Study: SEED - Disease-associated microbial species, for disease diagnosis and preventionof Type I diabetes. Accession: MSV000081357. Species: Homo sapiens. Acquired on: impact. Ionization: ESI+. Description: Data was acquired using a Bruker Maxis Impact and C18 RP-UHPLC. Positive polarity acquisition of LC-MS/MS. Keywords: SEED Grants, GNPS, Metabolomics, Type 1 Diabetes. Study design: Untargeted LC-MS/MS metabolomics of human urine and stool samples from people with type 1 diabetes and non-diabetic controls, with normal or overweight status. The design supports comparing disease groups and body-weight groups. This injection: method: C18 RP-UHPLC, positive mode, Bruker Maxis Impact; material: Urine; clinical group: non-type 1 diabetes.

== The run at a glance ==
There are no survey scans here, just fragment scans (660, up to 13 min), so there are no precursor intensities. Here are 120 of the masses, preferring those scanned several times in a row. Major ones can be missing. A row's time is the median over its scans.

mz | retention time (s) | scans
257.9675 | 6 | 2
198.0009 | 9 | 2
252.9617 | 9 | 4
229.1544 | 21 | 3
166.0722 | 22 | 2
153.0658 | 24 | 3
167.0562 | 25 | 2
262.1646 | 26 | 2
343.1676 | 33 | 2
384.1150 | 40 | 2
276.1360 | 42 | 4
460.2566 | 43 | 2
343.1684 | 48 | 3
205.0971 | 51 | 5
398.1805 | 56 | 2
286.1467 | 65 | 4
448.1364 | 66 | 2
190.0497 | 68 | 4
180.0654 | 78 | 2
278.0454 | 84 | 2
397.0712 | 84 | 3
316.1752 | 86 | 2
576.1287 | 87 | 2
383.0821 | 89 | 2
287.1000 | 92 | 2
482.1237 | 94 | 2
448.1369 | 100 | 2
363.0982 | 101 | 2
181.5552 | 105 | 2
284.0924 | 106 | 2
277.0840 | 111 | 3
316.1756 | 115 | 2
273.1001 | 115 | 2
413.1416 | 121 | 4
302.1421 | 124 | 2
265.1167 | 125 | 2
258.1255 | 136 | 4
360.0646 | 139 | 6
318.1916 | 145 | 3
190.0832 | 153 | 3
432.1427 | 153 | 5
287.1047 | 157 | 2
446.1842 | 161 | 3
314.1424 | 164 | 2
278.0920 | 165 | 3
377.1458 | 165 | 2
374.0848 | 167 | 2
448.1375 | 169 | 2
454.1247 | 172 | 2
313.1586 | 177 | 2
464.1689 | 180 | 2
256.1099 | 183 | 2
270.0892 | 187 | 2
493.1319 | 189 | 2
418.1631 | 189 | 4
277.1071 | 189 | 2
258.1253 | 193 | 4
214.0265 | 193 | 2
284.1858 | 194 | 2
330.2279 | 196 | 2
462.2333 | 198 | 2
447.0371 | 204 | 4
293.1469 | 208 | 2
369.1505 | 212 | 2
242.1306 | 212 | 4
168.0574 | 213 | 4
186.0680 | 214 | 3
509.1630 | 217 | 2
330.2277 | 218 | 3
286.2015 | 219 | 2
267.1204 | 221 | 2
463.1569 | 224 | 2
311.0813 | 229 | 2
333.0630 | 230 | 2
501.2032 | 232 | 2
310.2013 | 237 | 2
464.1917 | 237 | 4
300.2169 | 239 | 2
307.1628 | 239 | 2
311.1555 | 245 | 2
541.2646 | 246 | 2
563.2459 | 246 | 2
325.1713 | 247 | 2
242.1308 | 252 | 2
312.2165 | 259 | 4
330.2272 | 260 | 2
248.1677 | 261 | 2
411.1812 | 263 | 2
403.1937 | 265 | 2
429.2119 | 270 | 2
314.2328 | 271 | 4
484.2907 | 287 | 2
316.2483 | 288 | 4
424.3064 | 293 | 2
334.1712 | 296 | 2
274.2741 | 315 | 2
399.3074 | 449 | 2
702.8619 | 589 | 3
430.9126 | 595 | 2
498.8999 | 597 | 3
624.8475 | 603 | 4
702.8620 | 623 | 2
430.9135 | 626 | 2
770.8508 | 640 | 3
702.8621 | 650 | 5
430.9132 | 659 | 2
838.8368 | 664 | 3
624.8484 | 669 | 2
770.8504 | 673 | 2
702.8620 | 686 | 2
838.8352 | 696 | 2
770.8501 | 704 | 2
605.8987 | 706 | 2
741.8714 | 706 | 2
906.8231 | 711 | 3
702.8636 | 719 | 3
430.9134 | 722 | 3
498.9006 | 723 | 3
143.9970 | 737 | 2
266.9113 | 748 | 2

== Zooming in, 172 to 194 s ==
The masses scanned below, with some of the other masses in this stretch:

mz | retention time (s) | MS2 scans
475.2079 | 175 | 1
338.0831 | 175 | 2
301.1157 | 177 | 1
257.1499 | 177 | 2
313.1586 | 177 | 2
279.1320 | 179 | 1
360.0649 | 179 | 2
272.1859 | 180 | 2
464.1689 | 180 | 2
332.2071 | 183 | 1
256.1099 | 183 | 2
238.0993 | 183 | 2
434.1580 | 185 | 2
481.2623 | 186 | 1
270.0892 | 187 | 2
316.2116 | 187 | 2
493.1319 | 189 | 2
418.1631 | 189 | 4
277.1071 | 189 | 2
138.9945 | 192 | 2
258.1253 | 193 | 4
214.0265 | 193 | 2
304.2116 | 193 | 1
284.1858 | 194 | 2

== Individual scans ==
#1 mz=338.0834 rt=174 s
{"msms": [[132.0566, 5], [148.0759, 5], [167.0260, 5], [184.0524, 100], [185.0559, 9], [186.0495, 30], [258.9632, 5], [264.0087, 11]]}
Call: Best ion formula, uncertain: C13H21ClNO5S+.
Fragment ions:
m/z 132.0566 C6H11ClN+
m/z 148.0759 C9H10NO+
m/z 167.0260 C9H8ClO+
m/z 184.0524 C9H11ClNO+
m/z 186.0495 C12H10S+•
m/z 264.0087 C9H11ClNO4S+ (loss of C4H10O)

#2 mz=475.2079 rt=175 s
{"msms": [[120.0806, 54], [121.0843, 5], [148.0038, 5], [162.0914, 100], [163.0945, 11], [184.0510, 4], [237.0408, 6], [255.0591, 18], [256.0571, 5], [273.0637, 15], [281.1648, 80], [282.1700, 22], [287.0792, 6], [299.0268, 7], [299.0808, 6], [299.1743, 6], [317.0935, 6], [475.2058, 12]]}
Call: Likely formula C24H30N2O8 ([M+H]+, ion C24H31N2O8+).
Candidates for C24H30N2O8 [M+H]+, with the chance of each:
CC(=O)Nc1ccc(CCNCC(OC2OC(C(=O)O)C(O)C(O)C2O)c2ccccc2)cc1 (in silico): 0.20
none of these: 0.80
Fragment ions:
m/z 120.0806 C8H10N+
m/z 162.0914 C10H12NO+
m/z 273.0637 C14H11NO5+•
m/z 281.1648 C18H21N2O+
m/z 475.2058 C24H31N2O8+ (precursor)

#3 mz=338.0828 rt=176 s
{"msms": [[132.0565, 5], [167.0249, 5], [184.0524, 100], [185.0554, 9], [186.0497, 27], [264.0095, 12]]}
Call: Likely formula C13H20ClNO5S ([M+H]+, ion C13H21ClNO5S+). Class: Organic sulfuric acids and derivatives.
Fragment ions:
m/z 184.0524 C9H11ClNO+
m/z 186.0497 C12H10S+•
m/z 264.0095 C9H11ClNO4S+ (loss of C4H10O)

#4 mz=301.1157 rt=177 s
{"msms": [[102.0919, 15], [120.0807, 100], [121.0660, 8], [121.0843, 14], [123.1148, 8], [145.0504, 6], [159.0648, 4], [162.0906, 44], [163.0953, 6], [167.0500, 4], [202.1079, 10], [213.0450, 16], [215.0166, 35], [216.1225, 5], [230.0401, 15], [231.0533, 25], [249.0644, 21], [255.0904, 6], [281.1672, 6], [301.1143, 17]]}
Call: Best ion formula, uncertain: C14H18N2NaO4+.
Fragment ions:
m/z 102.0919 C5H12NO+
m/z 120.0807 C8H10N+
m/z 145.0504 C6H9O4+
m/z 159.0648 C7H11O4+
m/z 162.0906 C10H12NO+
m/z 167.0500 C12H7O+
m/z 202.1079 C9H16NO4+ (loss of C5H2NNa)
m/z 301.1143 C14H18N2NaO4+ (precursor)

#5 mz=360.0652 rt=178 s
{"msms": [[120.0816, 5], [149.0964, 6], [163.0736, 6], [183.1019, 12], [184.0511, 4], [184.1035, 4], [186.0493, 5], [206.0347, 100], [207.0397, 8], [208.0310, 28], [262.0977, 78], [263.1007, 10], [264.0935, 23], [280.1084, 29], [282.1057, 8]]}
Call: Comes out with scan 3, and the two masses fit one molecule, C13H20ClNO5S, as [M+H]+ there and [M+Na]+ here. That would make the ion C13H20ClNNaO5S+.
Fragment ions:
m/z 120.0816 C8H10N+
m/z 149.0964 C10H13O+
m/z 163.0736 C8H12NaO2+
m/z 183.1019 C10H15O3+
m/z 206.0347 C9H10ClNNaO+
m/z 262.0977 C13H18ClNNaO+ (loss of H2O4S)
m/z 280.1084 C13H20ClNNaO2+ (loss of SO3)

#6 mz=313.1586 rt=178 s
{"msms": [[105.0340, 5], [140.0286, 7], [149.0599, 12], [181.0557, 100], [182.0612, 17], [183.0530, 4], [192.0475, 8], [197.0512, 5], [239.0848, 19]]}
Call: Formula candidates: C15H25N2O3S+, score 0.16.

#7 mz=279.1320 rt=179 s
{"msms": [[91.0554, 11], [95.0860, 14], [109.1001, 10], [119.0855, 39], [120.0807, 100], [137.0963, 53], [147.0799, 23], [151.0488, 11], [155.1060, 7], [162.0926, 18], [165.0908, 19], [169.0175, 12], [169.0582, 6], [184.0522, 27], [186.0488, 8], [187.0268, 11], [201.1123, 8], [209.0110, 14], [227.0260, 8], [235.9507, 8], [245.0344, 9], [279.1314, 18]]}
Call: Likely formula C12H20N2O4 ([M+Na]+, ion C12H20N2NaO4+). Class: Carboxylic acids and derivatives. This scan alone may not settle the call.
Candidates for C12H20N2O4 [M+Na]+, with the chance of each:
C=CCCCCC(=O)NC(CCC(N)=O)C(=O)O (in silico): 0.09
N(2)-[(2E)-3-methylhex-2-enoyl]-glutamine, CCCC(C)=CC(=O)NC(CCC(N)=O)C(=O)O: 0.08
none of these: 0.83
Fragment ions:
m/z 95.0860 C7H11+
m/z 119.0855 C9H11+
m/z 120.0807 C8H10N+
m/z 137.0963 C9H13O+
m/z 147.0799 C10H11O+
m/z 151.0488 C5H8N2NaO2+
m/z 155.1060 C9H15O2+
m/z 165.0908 C10H13O2+
m/z 169.0582 C5H10N2NaO3+
m/z 201.1123 C10H17O4+ (loss of C2H3N2Na)
m/z 279.1314 C12H20N2NaO4+ (precursor)

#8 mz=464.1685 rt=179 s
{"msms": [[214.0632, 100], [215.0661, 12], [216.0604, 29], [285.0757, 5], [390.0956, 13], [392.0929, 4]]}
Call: Formula candidates: C24H25F3NO5+, score 0.23.

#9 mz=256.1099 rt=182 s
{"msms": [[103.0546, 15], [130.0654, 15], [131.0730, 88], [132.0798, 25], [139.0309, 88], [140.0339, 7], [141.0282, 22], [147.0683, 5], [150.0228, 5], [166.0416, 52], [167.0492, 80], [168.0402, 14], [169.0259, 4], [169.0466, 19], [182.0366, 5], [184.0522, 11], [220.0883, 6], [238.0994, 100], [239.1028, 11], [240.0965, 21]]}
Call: Tentative: Radafaxine (C13H18ClNO2, [M+H]+), CC1NC(C)(C)COC1(O)c1cccc(Cl)c1, or a close isomer. Class: Organoheterocyclic compounds > Oxazinanes.
Fragment ions:
m/z 103.0546 C8H7+
m/z 130.0654 C9H8N+
m/z 131.0730 C9H9N+•
m/z 139.0309 C8H8Cl+
m/z 166.0416 C9H9ClN+ (loss of C4H10O2)
m/z 167.0492 C9H10ClN+•
m/z 182.0366 C9H9ClNO+ (loss of C4H10O)
m/z 184.0522 C9H11ClNO+ (loss of C4H8O)
m/z 220.0883 C13H15ClN+ (loss of 2 H2O)
m/z 238.0994 C13H17ClNO+ (loss of H2O)

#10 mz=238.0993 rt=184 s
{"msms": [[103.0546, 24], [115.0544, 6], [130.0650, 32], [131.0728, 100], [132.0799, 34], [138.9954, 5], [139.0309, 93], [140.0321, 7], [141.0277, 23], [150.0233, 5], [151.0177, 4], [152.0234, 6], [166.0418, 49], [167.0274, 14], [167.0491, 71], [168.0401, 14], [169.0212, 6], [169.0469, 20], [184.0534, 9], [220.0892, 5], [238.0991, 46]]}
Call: Appears at about the same time as scan 9, and the two masses fit one molecule, C13H18ClNO2, as [M+H]+ there and [M+H-H2O]+ here. That would make the ion C13H17ClNO+.
Fragment ions:
m/z 103.0546 C8H7+
m/z 115.0544 C9H7+
m/z 130.0650 C9H8N+
m/z 131.0728 C9H9N+•
m/z 132.0799 C9H10N+
m/z 138.9954 C7H4ClO+ (loss of C6H13N)
m/z 139.0309 C8H8Cl+ (loss of C5H9NO)
m/z 166.0418 C9H9ClN+ (loss of C4H8O)
m/z 167.0491 C9H10ClN+•
m/z 184.0534 C9H11ClNO+ (loss of C4H6)
m/z 220.0892 C13H15ClN+ (loss of H2O)
m/z 238.0991 C13H17ClNO+ (precursor)

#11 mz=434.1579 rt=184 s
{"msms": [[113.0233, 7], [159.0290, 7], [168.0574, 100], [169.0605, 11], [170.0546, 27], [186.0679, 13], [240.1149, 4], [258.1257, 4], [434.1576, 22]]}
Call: Likely formula C19H28ClNO8 ([M+H]+, ion C19H29ClNO8+).
Fragment ions:
m/z 113.0233 C5H5O3+
m/z 159.0290 C6H7O5+
m/z 168.0574 C9H11ClN+
m/z 186.0679 C9H13ClNO+
m/z 240.1149 C13H19ClNO+
m/z 258.1257 C13H21ClNO2+
m/z 434.1576 C19H29ClNO8+ (precursor)

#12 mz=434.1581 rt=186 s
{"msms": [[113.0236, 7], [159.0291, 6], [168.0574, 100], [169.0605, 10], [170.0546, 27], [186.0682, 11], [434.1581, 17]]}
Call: Likely formula C19H28ClNO8 ([M+H]+, ion C19H29ClNO8+).
Fragment ions:
m/z 113.0236 C5H5O3+
m/z 159.0291 C6H7O5+
m/z 168.0574 C9H11ClN+
m/z 186.0682 C9H13ClNO+
m/z 434.1581 C19H29ClNO8+ (precursor)

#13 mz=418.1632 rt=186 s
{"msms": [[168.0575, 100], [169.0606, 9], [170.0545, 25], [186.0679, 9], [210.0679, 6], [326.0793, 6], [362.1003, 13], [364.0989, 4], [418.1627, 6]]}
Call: Likely CC(NC(C)(C)C)C(OC1OC(C(=O)O)C(O)C(O)C1O)c1cccc(Cl)c1 or a close isomer (C19H28ClNO7, [M+H]+). Class: Organooxygen compounds.
Fragment ions:
m/z 168.0575 C9H11ClN+
m/z 186.0679 C9H13ClNO+
m/z 210.0679 C11H13ClNO+
m/z 362.1003 C15H21ClNO7+ (loss of C4H8)
m/z 418.1627 C19H29ClNO7+ (precursor)

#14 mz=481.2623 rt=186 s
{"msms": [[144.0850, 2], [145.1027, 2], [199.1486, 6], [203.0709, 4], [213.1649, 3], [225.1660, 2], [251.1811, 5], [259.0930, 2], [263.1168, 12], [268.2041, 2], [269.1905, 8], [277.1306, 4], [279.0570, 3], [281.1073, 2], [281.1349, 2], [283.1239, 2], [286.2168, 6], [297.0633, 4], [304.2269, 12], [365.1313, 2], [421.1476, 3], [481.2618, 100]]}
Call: Best ion formula, uncertain: C20H42NaO11+. Another ion of the same compound would help confirm this.

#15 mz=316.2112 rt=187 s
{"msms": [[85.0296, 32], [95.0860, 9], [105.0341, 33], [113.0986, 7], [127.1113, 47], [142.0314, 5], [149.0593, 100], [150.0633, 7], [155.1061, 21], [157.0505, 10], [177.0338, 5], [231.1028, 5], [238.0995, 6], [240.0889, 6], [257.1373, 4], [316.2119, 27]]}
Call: Ion formula C16H30NO5+; adduct and structure open. Class: Fatty Acyls.
Fragment ions:
m/z 95.0860 C7H11+
m/z 105.0341 C7H5O+
m/z 127.1113 C8H15O+
m/z 149.0593 C9H9O2+
m/z 155.1061 C9H15O2+
m/z 157.0505 C7H9O4+
m/z 316.2119 C16H30NO5+ (precursor)

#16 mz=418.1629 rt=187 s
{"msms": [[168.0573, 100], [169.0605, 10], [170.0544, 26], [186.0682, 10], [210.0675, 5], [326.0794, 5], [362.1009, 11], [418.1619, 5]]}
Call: Likely CC(NC(C)(C)C)C(OC1OC(C(=O)O)C(O)C(O)C1O)c1cccc(Cl)c1 or a close isomer (C19H28ClNO7, [M+H]+). Class: Organooxygen compounds.
Fragment ions:
m/z 168.0573 C9H11ClN+
m/z 186.0682 C9H13ClNO+
m/z 210.0675 C11H13ClNO+
m/z 362.1009 C15H21ClNO7+ (loss of C4H8)
m/z 418.1619 C19H29ClNO7+ (precursor)

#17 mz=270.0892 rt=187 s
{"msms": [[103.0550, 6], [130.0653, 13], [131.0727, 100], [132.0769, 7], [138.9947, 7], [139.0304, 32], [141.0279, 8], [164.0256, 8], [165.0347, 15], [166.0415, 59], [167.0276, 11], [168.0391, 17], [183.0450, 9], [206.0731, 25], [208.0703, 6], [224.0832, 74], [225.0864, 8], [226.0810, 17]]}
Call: Likely formula C13H16ClNO3 ([M+H]+, ion C13H17ClNO3+).
Candidates for C13H16ClNO3 [M+H]+, with the chance of each:
2-[[1-(4-chlorophenyl)-1-oxopropan-2-yl]amino]butanoic acid, CCC(NC(C)C(=O)c1ccc(Cl)cc1)C(=O)O: 0.09
CC(NC(C)(C)C(=O)O)C(=O)c1ccc(Cl)cc1 (in silico): 0.05
CC(NC(C)(C)C(=O)O)C(=O)c1cccc(Cl)c1 (in silico): 0.05
none of these: 0.81
Fragment ions:
m/z 103.0550 C8H7+
m/z 130.0653 C9H8N+
m/z 131.0727 C9H9N+•
m/z 138.9947 C7H4ClO+
m/z 139.0304 C8H8Cl+
m/z 164.0256 C9H7ClN+
m/z 165.0347 C9H8ClN+•
m/z 166.0415 C9H9ClN+
m/z 206.0731 C12H13ClN+ (loss of CH2O2 + H2O)
m/z 224.0832 C12H15ClNO+ (loss of CH2O2)

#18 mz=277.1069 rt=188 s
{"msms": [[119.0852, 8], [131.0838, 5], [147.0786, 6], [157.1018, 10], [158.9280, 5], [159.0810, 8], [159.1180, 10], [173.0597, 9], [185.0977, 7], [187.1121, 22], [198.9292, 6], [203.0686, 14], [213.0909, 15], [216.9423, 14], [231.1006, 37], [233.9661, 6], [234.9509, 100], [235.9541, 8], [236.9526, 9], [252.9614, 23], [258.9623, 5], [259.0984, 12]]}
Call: Likely formula C15H16O5 ([M+H]+, ion C15H17O5+). Some main peaks are unassigned, so the spectrum may be mixed.

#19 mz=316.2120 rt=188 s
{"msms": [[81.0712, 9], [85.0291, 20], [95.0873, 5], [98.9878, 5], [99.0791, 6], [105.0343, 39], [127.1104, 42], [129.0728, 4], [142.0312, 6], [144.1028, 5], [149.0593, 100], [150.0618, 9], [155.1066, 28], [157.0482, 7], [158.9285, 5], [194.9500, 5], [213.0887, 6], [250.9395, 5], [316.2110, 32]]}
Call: Best ion formula, uncertain: C16H30NO5+.
Fragment ions:
m/z 85.0291 C4H5O2+
m/z 105.0343 C7H5O+
m/z 144.1028 C7H14NO2+
m/z 149.0593 C9H9O2+
m/z 155.1066 C9H15O2+
m/z 316.2110 C16H30NO5+ (precursor)

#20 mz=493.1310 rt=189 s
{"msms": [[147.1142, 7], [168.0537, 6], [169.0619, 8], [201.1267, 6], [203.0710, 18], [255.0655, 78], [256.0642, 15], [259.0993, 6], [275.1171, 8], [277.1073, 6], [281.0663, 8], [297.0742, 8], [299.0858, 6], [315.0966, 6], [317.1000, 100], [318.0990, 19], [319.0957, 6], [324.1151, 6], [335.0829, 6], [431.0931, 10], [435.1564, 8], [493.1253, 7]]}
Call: Best ion formula, uncertain: C21H26NaO12+.
Fragment ions:
m/z 169.0619 C10H10NaO+
m/z 201.1267 C14H17O+
m/z 203.0710 C12H11O3+
m/z 255.0655 C15H11O4+
m/z 277.1073 C15H17O5+
m/z 281.0663 C13H13O7+
m/z 297.0742 C15H14NaO5+
m/z 317.1000 C15H18NaO6+
m/z 319.0957 C20H15O4+

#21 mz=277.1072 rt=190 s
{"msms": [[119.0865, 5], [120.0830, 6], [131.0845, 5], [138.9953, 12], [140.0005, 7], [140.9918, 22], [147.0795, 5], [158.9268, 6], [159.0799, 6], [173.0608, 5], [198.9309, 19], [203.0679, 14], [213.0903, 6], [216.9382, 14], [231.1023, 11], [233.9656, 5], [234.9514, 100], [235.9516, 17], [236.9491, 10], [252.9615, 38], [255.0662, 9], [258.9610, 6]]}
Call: Likely formula C15H16O5 ([M+H]+, ion C15H17O5+). Some main peaks are unassigned, so the spectrum may be mixed.

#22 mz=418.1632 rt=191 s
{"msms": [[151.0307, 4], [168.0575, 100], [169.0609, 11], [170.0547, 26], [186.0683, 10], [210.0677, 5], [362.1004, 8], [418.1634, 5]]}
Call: Likely CC(NC(C)(C)C)C(OC1OC(C(=O)O)C(O)C(O)C1O)c1cccc(Cl)c1 or a close isomer (C19H28ClNO7, [M+H]+). Class: Organooxygen compounds.
Fragment ions:
m/z 151.0307 C9H8Cl+
m/z 168.0575 C9H11ClN+
m/z 186.0683 C9H13ClNO+
m/z 210.0677 C11H13ClNO+
m/z 362.1004 C15H21ClNO7+ (loss of C4H8)
m/z 418.1634 C19H29ClNO7+ (precursor)

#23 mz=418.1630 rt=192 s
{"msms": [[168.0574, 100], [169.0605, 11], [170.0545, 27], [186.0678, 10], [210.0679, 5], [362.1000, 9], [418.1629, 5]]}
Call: Likely CC(NC(C)(C)C)C(OC1OC(C(=O)O)C(O)C(O)C1O)c1cccc(Cl)c1 or a close isomer (C19H28ClNO7, [M+H]+). Class: Organooxygen compounds.
Fragment ions:
m/z 168.0574 C9H11ClN+
m/z 186.0678 C9H13ClNO+
m/z 210.0679 C11H13ClNO+
m/z 362.1000 C15H21ClNO7+ (loss of C4H8)
m/z 418.1629 C19H29ClNO7+ (precursor)

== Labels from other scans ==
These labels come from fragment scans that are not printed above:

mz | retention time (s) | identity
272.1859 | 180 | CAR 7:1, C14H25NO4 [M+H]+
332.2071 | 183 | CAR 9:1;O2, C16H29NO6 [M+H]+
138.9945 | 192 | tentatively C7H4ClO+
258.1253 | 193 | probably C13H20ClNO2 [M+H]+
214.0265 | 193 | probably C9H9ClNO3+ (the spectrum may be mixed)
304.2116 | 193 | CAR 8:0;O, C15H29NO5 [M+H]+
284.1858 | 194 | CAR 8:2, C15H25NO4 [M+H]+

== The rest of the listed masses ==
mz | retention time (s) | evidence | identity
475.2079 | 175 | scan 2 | probably C24H30N2O8 [M+H]+
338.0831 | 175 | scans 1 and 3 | probably C13H20ClNO5S [M+H]+
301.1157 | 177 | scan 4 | tentatively C14H18N2NaO4+
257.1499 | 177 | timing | probably [M+H]+ of the molecule that gives 279.1320 (C12H20N2O4)
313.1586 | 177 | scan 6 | unassigned
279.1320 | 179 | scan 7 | probably C12H20N2O4 [M+Na]+
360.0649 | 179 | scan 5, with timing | probably [M+Na]+ of the molecule that gives 338.0831 (C13H20ClNO5S)
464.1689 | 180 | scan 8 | unassigned
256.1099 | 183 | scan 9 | tentatively Radafaxine or an isomer, C13H18ClNO2 [M+H]+
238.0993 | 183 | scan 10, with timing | probably [M+H-H2O]+ of the molecule that gives 256.1099 (tentatively Radafaxine or an isomer)
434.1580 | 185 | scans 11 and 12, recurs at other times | probably C19H28ClNO8 [M+H]+ (perhaps background, or a peak's tail)
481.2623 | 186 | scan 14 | tentatively C20H42NaO11+
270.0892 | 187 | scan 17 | probably C13H16ClNO3 [M+H]+
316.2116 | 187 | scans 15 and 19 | C16H30NO5+
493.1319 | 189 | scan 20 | tentatively C21H26NaO12+
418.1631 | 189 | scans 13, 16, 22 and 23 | likely CC(NC(C)(C)C)C(OC1OC(C(=O)O)C(O)C(O)C1O)c1cccc(Cl)c1 or an isomer, C19H28ClNO7 [M+H]+
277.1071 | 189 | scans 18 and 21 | probably C15H16O5 [M+H]+ (the spectrum may be mixed)

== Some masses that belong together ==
- At 175 s, 2 masses probably come from one molecule, C13H20ClNO5S: 338.0831 [M+H]+ and 360.0649 [M+Na]+.
- At 179 s, 2 masses probably come from one molecule, C12H20N2O4: 279.1320 [M+Na]+ and 257.1499 [M+H]+.
- At 183 s, 2 masses probably come from one molecule, tentatively Radafaxine or an isomer (C13H18ClNO2): 256.1099 [M+H]+ and 238.0993 [M+H-H2O]+.